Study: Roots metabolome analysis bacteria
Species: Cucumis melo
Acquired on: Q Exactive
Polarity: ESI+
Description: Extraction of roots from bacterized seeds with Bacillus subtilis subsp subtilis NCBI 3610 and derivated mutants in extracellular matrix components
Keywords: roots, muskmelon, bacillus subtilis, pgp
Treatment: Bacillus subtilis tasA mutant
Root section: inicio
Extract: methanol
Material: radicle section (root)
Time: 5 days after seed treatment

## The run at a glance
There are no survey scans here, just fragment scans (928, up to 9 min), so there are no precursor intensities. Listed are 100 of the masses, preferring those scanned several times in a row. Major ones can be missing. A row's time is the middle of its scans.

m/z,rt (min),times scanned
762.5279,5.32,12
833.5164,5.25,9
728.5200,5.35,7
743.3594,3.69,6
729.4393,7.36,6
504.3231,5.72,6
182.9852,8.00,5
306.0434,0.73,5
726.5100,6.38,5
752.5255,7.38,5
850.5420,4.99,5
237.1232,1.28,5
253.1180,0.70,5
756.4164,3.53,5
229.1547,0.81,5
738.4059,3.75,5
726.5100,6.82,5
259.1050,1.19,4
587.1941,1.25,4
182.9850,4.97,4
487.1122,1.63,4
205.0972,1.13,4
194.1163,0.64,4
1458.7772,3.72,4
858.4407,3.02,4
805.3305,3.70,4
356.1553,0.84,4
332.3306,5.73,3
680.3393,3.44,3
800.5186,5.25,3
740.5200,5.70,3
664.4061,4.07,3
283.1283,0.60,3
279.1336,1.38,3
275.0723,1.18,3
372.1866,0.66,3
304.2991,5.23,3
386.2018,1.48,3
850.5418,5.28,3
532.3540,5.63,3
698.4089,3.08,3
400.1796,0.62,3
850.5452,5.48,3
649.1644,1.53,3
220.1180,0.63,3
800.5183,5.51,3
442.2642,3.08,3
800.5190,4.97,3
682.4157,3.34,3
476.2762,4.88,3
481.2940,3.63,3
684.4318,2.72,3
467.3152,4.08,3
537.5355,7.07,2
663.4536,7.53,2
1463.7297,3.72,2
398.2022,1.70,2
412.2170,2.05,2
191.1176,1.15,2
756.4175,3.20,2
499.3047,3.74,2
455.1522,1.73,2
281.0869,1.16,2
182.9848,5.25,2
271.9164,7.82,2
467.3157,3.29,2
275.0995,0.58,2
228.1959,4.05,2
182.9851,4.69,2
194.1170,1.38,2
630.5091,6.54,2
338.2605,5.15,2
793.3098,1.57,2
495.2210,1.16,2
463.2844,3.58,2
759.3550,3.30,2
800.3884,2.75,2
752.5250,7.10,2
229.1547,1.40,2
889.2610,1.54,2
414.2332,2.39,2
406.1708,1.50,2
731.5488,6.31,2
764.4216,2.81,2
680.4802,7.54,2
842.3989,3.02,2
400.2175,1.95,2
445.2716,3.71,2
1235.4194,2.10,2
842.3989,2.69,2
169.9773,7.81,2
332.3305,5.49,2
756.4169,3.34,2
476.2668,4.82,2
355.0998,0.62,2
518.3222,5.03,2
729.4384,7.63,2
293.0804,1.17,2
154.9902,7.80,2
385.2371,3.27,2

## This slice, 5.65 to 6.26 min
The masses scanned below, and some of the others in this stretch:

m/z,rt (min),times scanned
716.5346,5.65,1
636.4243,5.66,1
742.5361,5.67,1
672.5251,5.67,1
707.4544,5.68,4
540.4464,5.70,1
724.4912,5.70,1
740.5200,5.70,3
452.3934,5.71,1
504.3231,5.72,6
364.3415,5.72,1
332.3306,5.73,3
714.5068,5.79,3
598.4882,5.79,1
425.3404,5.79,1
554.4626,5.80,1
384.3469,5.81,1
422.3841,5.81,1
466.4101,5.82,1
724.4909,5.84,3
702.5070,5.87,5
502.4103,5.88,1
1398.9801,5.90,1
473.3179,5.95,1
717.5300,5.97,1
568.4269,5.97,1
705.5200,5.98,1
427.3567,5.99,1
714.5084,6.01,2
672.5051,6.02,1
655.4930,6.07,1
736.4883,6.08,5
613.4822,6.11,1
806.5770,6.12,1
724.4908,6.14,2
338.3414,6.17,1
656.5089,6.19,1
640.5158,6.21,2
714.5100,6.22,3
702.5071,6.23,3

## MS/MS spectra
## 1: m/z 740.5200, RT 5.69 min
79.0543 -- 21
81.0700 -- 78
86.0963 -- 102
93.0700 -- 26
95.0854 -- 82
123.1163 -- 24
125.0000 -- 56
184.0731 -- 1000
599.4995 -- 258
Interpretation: The ion is C41H75NO8P+. Estimated probability 1.00. Class: Glycerophospholipids.
Fragment ions: 184.0731 C5H15NO4P+; 125.0000 C2H6O4P+; 95.0854 C7H11+; 86.0963 C5H12N+; 81.0700 C6H9+

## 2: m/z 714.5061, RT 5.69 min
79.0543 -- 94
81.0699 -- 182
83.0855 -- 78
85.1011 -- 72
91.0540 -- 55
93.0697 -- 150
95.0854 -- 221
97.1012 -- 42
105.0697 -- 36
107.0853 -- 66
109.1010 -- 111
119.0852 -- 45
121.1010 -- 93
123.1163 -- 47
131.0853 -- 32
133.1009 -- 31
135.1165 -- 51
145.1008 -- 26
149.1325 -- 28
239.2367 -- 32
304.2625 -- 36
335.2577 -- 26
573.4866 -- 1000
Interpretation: PE 34:3, C39H72NO8P, [M+H]+; phosphatidylethanolamine by its class-specific fragments. Only the total of carbons and double bonds is known.
Fragment ions: 573.4866 C37H65O4+ (C2H8NO4P lost); 135.1165 C10H15+; 123.1163 C9H15+; 121.1010 C9H13+; 119.0852 C9H11+; 109.1010 C8H13+; 107.0853 C8H11+; 97.1012 C7H13+; 95.0854 C7H11+; 93.0697 C7H9+; 91.0540 C7H7+; 85.1011 C6H13+; 83.0855 C6H11+; 81.0699 C6H9+; 79.0543 C6H7+

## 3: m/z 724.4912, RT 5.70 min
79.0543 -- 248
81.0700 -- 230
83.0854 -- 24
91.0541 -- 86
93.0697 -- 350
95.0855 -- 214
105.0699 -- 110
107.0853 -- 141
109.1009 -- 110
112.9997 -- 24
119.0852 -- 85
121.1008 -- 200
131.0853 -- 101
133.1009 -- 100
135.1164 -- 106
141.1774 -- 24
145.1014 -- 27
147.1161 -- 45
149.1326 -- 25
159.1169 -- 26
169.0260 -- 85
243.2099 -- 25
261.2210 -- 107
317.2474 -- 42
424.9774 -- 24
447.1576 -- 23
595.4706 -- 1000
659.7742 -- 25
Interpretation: The ion is C38H72NNaO8P+. Another ion of the same compound would help confirm this. Estimated probability 0.93.
Fragment ions: 317.2474 C21H33O2+; 261.2210 C18H29O+; 147.1161 C11H15+; 135.1164 C10H15+; 133.1009 C10H13+; 131.0853 C10H11+; 121.1008 C9H13+; 119.0852 C9H11+; 109.1009 C8H13+; 107.0853 C8H11+; 105.0699 C8H9+; 95.0855 C7H11+; 93.0697 C7H9+; 91.0541 C7H7+; 81.0700 C6H9+; 79.0543 C6H7+

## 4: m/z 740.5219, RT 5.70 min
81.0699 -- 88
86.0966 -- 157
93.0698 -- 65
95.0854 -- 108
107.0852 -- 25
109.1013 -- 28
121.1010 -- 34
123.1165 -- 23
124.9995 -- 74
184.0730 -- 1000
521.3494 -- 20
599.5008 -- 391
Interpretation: The ion is C41H75NO8P+. Estimated probability 1.00. Class: Glycerophospholipids.
Fragment ions: 599.5008 C39H67O4+ (C2H8NO4P lost); 184.0730 C5H15NO4P+; 124.9995 C2H6O4P+; 95.0854 C7H11+; 93.0698 C7H9+; 86.0966 C5H12N+; 81.0699 C6H9+

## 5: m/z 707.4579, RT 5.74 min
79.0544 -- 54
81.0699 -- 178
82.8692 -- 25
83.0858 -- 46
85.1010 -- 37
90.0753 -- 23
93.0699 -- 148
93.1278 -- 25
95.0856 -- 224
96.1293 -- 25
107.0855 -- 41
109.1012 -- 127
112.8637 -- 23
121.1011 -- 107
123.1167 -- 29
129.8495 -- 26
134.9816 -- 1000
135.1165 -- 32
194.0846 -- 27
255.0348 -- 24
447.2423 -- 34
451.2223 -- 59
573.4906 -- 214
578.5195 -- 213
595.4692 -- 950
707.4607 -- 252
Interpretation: C38H69NaO8P+; most likely C38H69O8P as [M+Na]+. No structure assigned. Estimated probability 0.94. Class: Glycerophospholipids.
Fragment ions: 707.4607 precursor; 451.2223 C22H37NaO6P+; 134.9816 CH5NaO4P+; 121.1011 C9H13+; 109.1012 C8H13+; 107.0855 C8H11+; 95.0856 C7H11+; 93.0699 C7H9+; 83.0858 C6H11+; 81.0699 C6H9+; 79.0544 C6H7+

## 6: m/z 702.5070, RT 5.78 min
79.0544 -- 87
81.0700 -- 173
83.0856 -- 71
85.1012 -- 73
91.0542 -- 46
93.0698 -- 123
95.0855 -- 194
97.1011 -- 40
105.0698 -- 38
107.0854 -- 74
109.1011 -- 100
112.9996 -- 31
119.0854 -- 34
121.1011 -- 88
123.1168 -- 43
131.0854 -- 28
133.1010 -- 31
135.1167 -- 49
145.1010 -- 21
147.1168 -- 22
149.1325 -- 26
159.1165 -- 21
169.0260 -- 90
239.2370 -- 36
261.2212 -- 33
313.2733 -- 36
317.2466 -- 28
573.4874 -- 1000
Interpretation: The ion is C38H73NO8P+. Estimated probability 0.99. Class: Glycerophospholipids.
Fragment ions: 573.4874 C37H65O4+; 169.0260 C4H10O5P+; 135.1167 C10H15+; 123.1168 C9H15+; 121.1011 C9H13+; 109.1011 C8H13+; 107.0854 C8H11+; 97.1011 C7H13+; 95.0855 C7H11+; 93.0698 C7H9+; 91.0542 C7H7+; 85.1012 C6H13+; 83.0856 C6H11+; 81.0700 C6H9+; 79.0544 C6H7+

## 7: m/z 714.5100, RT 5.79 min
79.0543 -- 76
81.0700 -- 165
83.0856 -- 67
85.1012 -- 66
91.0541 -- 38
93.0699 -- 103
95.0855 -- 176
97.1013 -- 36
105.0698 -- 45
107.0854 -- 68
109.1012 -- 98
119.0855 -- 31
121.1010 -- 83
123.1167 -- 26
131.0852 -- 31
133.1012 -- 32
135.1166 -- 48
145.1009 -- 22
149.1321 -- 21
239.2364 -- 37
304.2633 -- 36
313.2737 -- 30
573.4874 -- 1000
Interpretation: Lipid: PE 34:3 (C39H72NO8P, [M+H]+). Only the total of carbons and double bonds is known.
Fragment ions: 573.4874 C37H65O4+ (C2H8NO4P lost); 135.1166 C10H15+; 121.1010 C9H13+; 109.1012 C8H13+; 107.0854 C8H11+; 105.0698 C8H9+; 95.0855 C7H11+; 93.0699 C7H9+; 85.1012 C6H13+; 83.0856 C6H11+; 81.0700 C6H9+; 79.0543 C6H7+

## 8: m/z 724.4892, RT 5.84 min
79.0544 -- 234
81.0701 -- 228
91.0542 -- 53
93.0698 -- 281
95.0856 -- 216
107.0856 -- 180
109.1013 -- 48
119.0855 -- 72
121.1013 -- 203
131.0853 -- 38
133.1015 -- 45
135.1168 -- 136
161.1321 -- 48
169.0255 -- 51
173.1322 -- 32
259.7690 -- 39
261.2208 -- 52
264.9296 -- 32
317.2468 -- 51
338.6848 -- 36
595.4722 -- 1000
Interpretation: The ion is C38H72NNaO8P+. Another ion of the same compound would help confirm this. Estimated probability 0.94.
Fragment ions: 595.4722 C35H66NO4P+•; 317.2468 C21H33O2+; 261.2208 C18H29O+; 161.1321 C12H17+; 135.1168 C10H15+; 133.1015 C10H13+; 121.1013 C9H13+; 119.0855 C9H11+; 109.1013 C8H13+; 107.0856 C8H11+; 95.0856 C7H11+; 93.0698 C7H9+; 91.0542 C7H7+; 81.0701 C6H9+; 79.0544 C6H7+

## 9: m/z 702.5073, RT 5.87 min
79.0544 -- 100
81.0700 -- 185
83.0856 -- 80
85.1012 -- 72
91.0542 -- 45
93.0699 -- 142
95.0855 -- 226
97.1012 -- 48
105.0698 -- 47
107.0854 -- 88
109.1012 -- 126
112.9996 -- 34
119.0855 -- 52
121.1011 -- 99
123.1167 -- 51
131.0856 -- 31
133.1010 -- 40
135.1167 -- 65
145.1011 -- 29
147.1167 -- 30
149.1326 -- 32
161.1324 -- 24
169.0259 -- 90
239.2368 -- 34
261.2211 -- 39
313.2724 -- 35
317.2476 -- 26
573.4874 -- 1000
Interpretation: The ion is C38H73NO8P+. Estimated probability 0.99. Class: Glycerophospholipids.
Fragment ions: 573.4874 C37H65O4+; 169.0259 C4H10O5P+; 135.1167 C10H15+; 123.1167 C9H15+; 121.1011 C9H13+; 119.0855 C9H11+; 109.1012 C8H13+; 107.0854 C8H11+; 105.0698 C8H9+; 97.1012 C7H13+; 95.0855 C7H11+; 93.0699 C7H9+; 91.0542 C7H7+; 85.1012 C6H13+; 83.0856 C6H11+; 81.0700 C6H9+; 79.0544 C6H7+

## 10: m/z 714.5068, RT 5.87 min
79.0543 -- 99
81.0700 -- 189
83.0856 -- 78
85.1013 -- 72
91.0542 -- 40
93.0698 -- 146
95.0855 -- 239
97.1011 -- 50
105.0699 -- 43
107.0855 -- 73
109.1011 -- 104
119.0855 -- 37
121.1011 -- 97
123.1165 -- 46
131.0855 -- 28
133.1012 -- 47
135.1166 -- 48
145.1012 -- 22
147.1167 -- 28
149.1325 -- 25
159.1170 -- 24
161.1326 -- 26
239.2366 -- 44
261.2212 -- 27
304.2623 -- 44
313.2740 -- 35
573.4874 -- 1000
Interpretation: PE 34:3, C39H72NO8P, [M+H]+; phosphatidylethanolamine by its class-specific fragments.
Fragment ions: 573.4874 C37H65O4+ (C2H8NO4P lost); 304.2623 C20H34NO+; 239.2366 C16H31O+; 135.1166 C10H15+; 133.1012 C10H13+; 123.1165 C9H15+; 121.1011 C9H13+; 109.1011 C8H13+; 107.0855 C8H11+; 105.0699 C8H9+; 97.1011 C7H13+; 95.0855 C7H11+; 93.0698 C7H9+; 85.1013 C6H13+; 83.0856 C6H11+; 81.0700 C6H9+; 79.0543 C6H7+

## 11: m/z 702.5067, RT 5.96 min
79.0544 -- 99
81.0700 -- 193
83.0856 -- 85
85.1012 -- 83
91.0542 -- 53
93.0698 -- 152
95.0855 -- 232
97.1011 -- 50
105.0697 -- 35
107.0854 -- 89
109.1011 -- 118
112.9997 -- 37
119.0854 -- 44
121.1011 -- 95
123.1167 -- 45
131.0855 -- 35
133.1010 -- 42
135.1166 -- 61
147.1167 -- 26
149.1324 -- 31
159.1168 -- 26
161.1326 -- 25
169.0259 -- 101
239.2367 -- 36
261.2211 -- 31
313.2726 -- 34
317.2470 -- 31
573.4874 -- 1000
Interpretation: The ion is C38H73NO8P+. Estimated probability 0.99. Class: Glycerophospholipids.
Fragment ions: 573.4874 C37H65O4+; 169.0259 C4H10O5P+; 135.1166 C10H15+; 133.1010 C10H13+; 123.1167 C9H15+; 121.1011 C9H13+; 119.0854 C9H11+; 109.1011 C8H13+; 107.0854 C8H11+; 97.1011 C7H13+; 95.0855 C7H11+; 93.0698 C7H9+; 91.0542 C7H7+; 85.1012 C6H13+; 83.0856 C6H11+; 81.0700 C6H9+; 79.0544 C6H7+

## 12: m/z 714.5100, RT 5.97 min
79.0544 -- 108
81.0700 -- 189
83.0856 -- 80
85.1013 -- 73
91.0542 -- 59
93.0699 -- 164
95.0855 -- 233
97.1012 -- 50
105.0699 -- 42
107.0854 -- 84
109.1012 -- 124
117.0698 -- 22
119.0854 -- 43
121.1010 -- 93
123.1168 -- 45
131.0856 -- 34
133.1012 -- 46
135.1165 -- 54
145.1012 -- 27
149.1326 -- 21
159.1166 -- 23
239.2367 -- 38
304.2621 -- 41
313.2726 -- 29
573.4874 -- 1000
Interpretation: Fragments are those of a phosphatidylethanolamine. Mass fits PE 34:3, C39H72NO8P, as [M+H]+. Only the total of carbons and double bonds is known.
Fragment ions: 573.4874 C37H65O4+ (C2H8NO4P lost); 304.2621 C20H34NO+; 135.1165 C10H15+; 133.1012 C10H13+; 123.1168 C9H15+; 121.1010 C9H13+; 119.0854 C9H11+; 109.1012 C8H13+; 107.0854 C8H11+; 105.0699 C8H9+; 97.1012 C7H13+; 95.0855 C7H11+; 93.0699 C7H9+; 91.0542 C7H7+; 85.1013 C6H13+; 83.0856 C6H11+; 81.0700 C6H9+; 79.0544 C6H7+

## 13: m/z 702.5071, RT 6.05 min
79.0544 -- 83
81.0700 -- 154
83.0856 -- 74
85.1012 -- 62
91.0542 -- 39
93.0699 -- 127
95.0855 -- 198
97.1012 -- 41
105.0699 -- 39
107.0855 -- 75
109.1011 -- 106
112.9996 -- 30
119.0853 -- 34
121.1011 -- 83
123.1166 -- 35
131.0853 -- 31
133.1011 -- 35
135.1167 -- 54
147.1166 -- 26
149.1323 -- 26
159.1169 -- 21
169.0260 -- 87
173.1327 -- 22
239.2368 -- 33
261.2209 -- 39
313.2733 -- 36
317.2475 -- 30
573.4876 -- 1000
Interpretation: The ion is C38H73NO8P+. Estimated probability 0.99. Class: Glycerophospholipids.
Fragment ions: 573.4876 C37H65O4+; 169.0260 C4H10O5P+; 135.1167 C10H15+; 121.1011 C9H13+; 109.1011 C8H13+; 107.0855 C8H11+; 97.1012 C7H13+; 95.0855 C7H11+; 93.0699 C7H9+; 85.1012 C6H13+; 83.0856 C6H11+; 81.0700 C6H9+; 79.0544 C6H7+

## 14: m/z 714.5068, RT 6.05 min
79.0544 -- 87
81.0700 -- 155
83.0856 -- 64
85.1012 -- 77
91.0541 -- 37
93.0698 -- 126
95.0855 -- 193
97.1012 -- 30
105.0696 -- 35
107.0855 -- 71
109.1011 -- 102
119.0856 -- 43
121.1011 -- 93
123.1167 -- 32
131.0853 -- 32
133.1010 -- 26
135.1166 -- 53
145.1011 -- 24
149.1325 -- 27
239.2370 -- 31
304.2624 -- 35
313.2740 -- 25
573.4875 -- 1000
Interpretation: phosphatidylethanolamine; PE 34:3; C39H72NO8P; [M+H]+.
Fragment ions: 573.4875 C37H65O4+ (C2H8NO4P lost); 135.1166 C10H15+; 121.1011 C9H13+; 119.0856 C9H11+; 109.1011 C8H13+; 107.0855 C8H11+; 95.0855 C7H11+; 93.0698 C7H9+; 85.1012 C6H13+; 83.0856 C6H11+; 81.0700 C6H9+; 79.0544 C6H7+

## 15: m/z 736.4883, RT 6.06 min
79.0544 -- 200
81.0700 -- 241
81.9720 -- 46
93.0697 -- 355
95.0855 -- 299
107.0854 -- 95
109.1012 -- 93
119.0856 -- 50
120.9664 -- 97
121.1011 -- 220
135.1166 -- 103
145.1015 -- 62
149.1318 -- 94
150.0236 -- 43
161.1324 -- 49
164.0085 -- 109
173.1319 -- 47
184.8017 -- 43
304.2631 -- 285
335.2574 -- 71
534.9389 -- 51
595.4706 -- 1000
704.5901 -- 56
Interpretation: PE 36:6, C41H70NO8P, [M+H]+; phosphatidylethanolamine by its class-specific fragments. Only the total of carbons and double bonds is known.
Fragment ions: 595.4706 C39H63O4+ (C2H8NO4P lost); 335.2574 C21H35O3+; 304.2631 C20H34NO+; 173.1319 C13H17+; 161.1324 C12H17+; 149.1318 C11H17+; 145.1015 C11H13+; 135.1166 C10H15+; 121.1011 C9H13+; 119.0856 C9H11+; 109.1012 C8H13+; 107.0854 C8H11+; 95.0855 C7H11+; 93.0697 C7H9+; 81.0700 C6H9+; 79.0544 C6H7+

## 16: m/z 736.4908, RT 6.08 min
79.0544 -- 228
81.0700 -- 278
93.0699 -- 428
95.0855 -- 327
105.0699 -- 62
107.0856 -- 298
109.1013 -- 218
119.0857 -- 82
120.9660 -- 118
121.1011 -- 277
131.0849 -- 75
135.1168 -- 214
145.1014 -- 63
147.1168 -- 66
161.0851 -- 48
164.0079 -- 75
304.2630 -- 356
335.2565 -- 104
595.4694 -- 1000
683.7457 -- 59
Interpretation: Lipid: PE 36:6 (C41H70NO8P, [M+H]+).
Fragment ions: 335.2565 C21H35O3+; 304.2630 C20H34NO+; 147.1168 C11H15+; 145.1014 C11H13+; 135.1168 C10H15+; 131.0849 C10H11+; 121.1011 C9H13+; 119.0857 C9H11+; 109.1013 C8H13+; 107.0856 C8H11+; 105.0699 C8H9+; 95.0855 C7H11+; 93.0699 C7H9+; 81.0700 C6H9+; 79.0544 C6H7+

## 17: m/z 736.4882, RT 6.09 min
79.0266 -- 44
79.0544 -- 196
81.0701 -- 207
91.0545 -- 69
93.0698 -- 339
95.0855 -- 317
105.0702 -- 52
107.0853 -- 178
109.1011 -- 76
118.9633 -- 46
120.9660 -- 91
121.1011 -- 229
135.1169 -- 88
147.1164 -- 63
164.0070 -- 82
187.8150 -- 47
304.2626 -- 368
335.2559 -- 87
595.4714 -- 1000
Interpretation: Lipid: PE 36:6 (C41H70NO8P, [M+H]+).
Fragment ions: 595.4714 C39H63O4+ (C2H8NO4P lost); 304.2626 C20H34NO+; 147.1164 C11H15+; 135.1169 C10H15+; 121.1011 C9H13+; 109.1011 C8H13+; 107.0853 C8H11+; 105.0702 C8H9+; 95.0855 C7H11+; 93.0698 C7H9+; 91.0545 C7H7+; 81.0701 C6H9+; 79.0544 C6H7+

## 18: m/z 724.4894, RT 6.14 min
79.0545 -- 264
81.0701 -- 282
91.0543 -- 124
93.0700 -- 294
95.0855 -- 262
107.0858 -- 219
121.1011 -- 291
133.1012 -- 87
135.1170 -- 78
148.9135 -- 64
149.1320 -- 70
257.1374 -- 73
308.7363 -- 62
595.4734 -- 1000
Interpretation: The ion is C38H72NNaO8P+. Another ion of the same compound would help confirm this. Estimated probability 0.96.
Fragment ions: 595.4734 C35H66NO4P+•; 257.1374 C13H21O5+; 149.1320 C11H17+; 135.1170 C10H15+; 133.1012 C10H13+; 121.1011 C9H13+; 107.0858 C8H11+; 95.0855 C7H11+; 93.0700 C7H9+; 91.0543 C7H7+; 81.0701 C6H9+; 79.0545 C6H7+

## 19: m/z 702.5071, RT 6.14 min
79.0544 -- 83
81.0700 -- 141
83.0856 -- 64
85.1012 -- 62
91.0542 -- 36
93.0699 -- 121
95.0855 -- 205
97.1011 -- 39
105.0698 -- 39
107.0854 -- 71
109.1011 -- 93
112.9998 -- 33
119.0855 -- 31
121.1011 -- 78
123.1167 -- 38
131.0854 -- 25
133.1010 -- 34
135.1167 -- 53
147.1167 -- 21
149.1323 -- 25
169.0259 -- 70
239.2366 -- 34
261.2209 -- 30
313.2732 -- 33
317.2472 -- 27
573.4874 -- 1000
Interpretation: The ion is C38H73NO8P+. Estimated probability 0.99. Class: Glycerophospholipids.
Fragment ions: 573.4874 C37H65O4+; 169.0259 C4H10O5P+; 135.1167 C10H15+; 121.1011 C9H13+; 109.1011 C8H13+; 107.0854 C8H11+; 95.0855 C7H11+; 93.0699 C7H9+; 85.1012 C6H13+; 83.0856 C6H11+; 81.0700 C6H9+; 79.0544 C6H7+

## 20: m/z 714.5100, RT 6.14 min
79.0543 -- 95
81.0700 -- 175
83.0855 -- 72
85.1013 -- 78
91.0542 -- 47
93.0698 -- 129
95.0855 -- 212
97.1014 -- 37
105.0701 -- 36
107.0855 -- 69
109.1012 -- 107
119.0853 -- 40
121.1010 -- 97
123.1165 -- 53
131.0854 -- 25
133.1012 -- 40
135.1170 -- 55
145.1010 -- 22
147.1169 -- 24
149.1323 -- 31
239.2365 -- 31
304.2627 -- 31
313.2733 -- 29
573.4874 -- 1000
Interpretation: [M+H]+ of PE 34:3, C39H72NO8P (rule-based lipid annotation).
Fragment ions: 573.4874 C37H65O4+ (C2H8NO4P lost); 135.1170 C10H15+; 123.1165 C9H15+; 121.1010 C9H13+; 119.0853 C9H11+; 109.1012 C8H13+; 107.0855 C8H11+; 95.0855 C7H11+; 93.0698 C7H9+; 91.0542 C7H7+; 85.1013 C6H13+; 83.0855 C6H11+; 81.0700 C6H9+; 79.0543 C6H7+

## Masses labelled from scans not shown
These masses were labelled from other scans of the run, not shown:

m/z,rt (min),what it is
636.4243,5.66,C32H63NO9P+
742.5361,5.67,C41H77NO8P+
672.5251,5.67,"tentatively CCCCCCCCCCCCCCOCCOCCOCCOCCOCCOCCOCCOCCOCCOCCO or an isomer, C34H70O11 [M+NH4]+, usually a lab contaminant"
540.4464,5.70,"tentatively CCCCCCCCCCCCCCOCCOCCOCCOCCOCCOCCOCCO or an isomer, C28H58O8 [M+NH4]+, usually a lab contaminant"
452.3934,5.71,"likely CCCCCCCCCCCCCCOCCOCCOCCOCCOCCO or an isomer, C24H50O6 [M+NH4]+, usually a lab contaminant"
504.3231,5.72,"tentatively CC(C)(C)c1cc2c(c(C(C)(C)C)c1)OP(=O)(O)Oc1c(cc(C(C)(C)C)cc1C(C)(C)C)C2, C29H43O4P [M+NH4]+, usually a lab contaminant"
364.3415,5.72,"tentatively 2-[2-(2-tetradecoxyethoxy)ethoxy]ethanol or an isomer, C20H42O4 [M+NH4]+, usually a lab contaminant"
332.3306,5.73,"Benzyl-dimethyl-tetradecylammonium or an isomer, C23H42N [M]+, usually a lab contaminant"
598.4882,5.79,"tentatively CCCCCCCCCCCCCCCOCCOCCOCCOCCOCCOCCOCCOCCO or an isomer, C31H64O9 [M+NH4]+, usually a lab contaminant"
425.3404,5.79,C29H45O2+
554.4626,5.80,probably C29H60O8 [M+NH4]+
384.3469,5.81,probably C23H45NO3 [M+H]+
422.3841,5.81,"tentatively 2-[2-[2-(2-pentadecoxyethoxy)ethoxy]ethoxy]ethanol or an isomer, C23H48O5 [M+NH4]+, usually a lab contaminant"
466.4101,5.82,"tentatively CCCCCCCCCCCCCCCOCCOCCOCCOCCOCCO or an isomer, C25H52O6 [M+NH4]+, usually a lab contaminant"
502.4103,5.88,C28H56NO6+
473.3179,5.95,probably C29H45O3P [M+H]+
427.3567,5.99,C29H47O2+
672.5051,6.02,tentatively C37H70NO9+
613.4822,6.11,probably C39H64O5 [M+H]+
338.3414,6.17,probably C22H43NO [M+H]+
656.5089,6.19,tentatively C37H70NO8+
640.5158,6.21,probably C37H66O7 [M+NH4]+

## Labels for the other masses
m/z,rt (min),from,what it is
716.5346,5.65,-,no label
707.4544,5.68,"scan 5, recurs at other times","probably C38H69O8P [M+Na]+ (perhaps background, or a peak's tail)"
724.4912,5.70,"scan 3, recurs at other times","probably C38H72NNaO8P+ (perhaps background, or a peak's tail)"
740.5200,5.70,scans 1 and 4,C41H75NO8P+
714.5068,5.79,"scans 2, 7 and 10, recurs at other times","PE 34:3, C39H72NO8P [M+H]+ (perhaps background, or a peak's tail)"
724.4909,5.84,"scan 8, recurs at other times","probably C38H72NNaO8P+ (perhaps background, or a peak's tail)"
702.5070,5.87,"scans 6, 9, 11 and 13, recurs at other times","C38H73NO8P+ (perhaps background, or a peak's tail)"
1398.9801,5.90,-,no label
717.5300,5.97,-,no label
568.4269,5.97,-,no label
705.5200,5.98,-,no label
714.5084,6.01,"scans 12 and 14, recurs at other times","PE 34:3, C39H72NO8P [M+H]+ (perhaps background, or a peak's tail)"
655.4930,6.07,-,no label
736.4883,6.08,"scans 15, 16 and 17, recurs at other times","PE 36:6, C41H70NO8P [M+H]+ (perhaps background, or a peak's tail)"
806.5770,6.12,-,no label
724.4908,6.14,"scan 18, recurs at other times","probably C38H72NNaO8P+ (perhaps background, or a peak's tail)"
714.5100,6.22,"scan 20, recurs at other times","PE 34:3, C39H72NO8P [M+H]+ (perhaps background, or a peak's tail)"
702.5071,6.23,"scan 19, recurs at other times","C38H73NO8P+ (perhaps background, or a peak's tail)"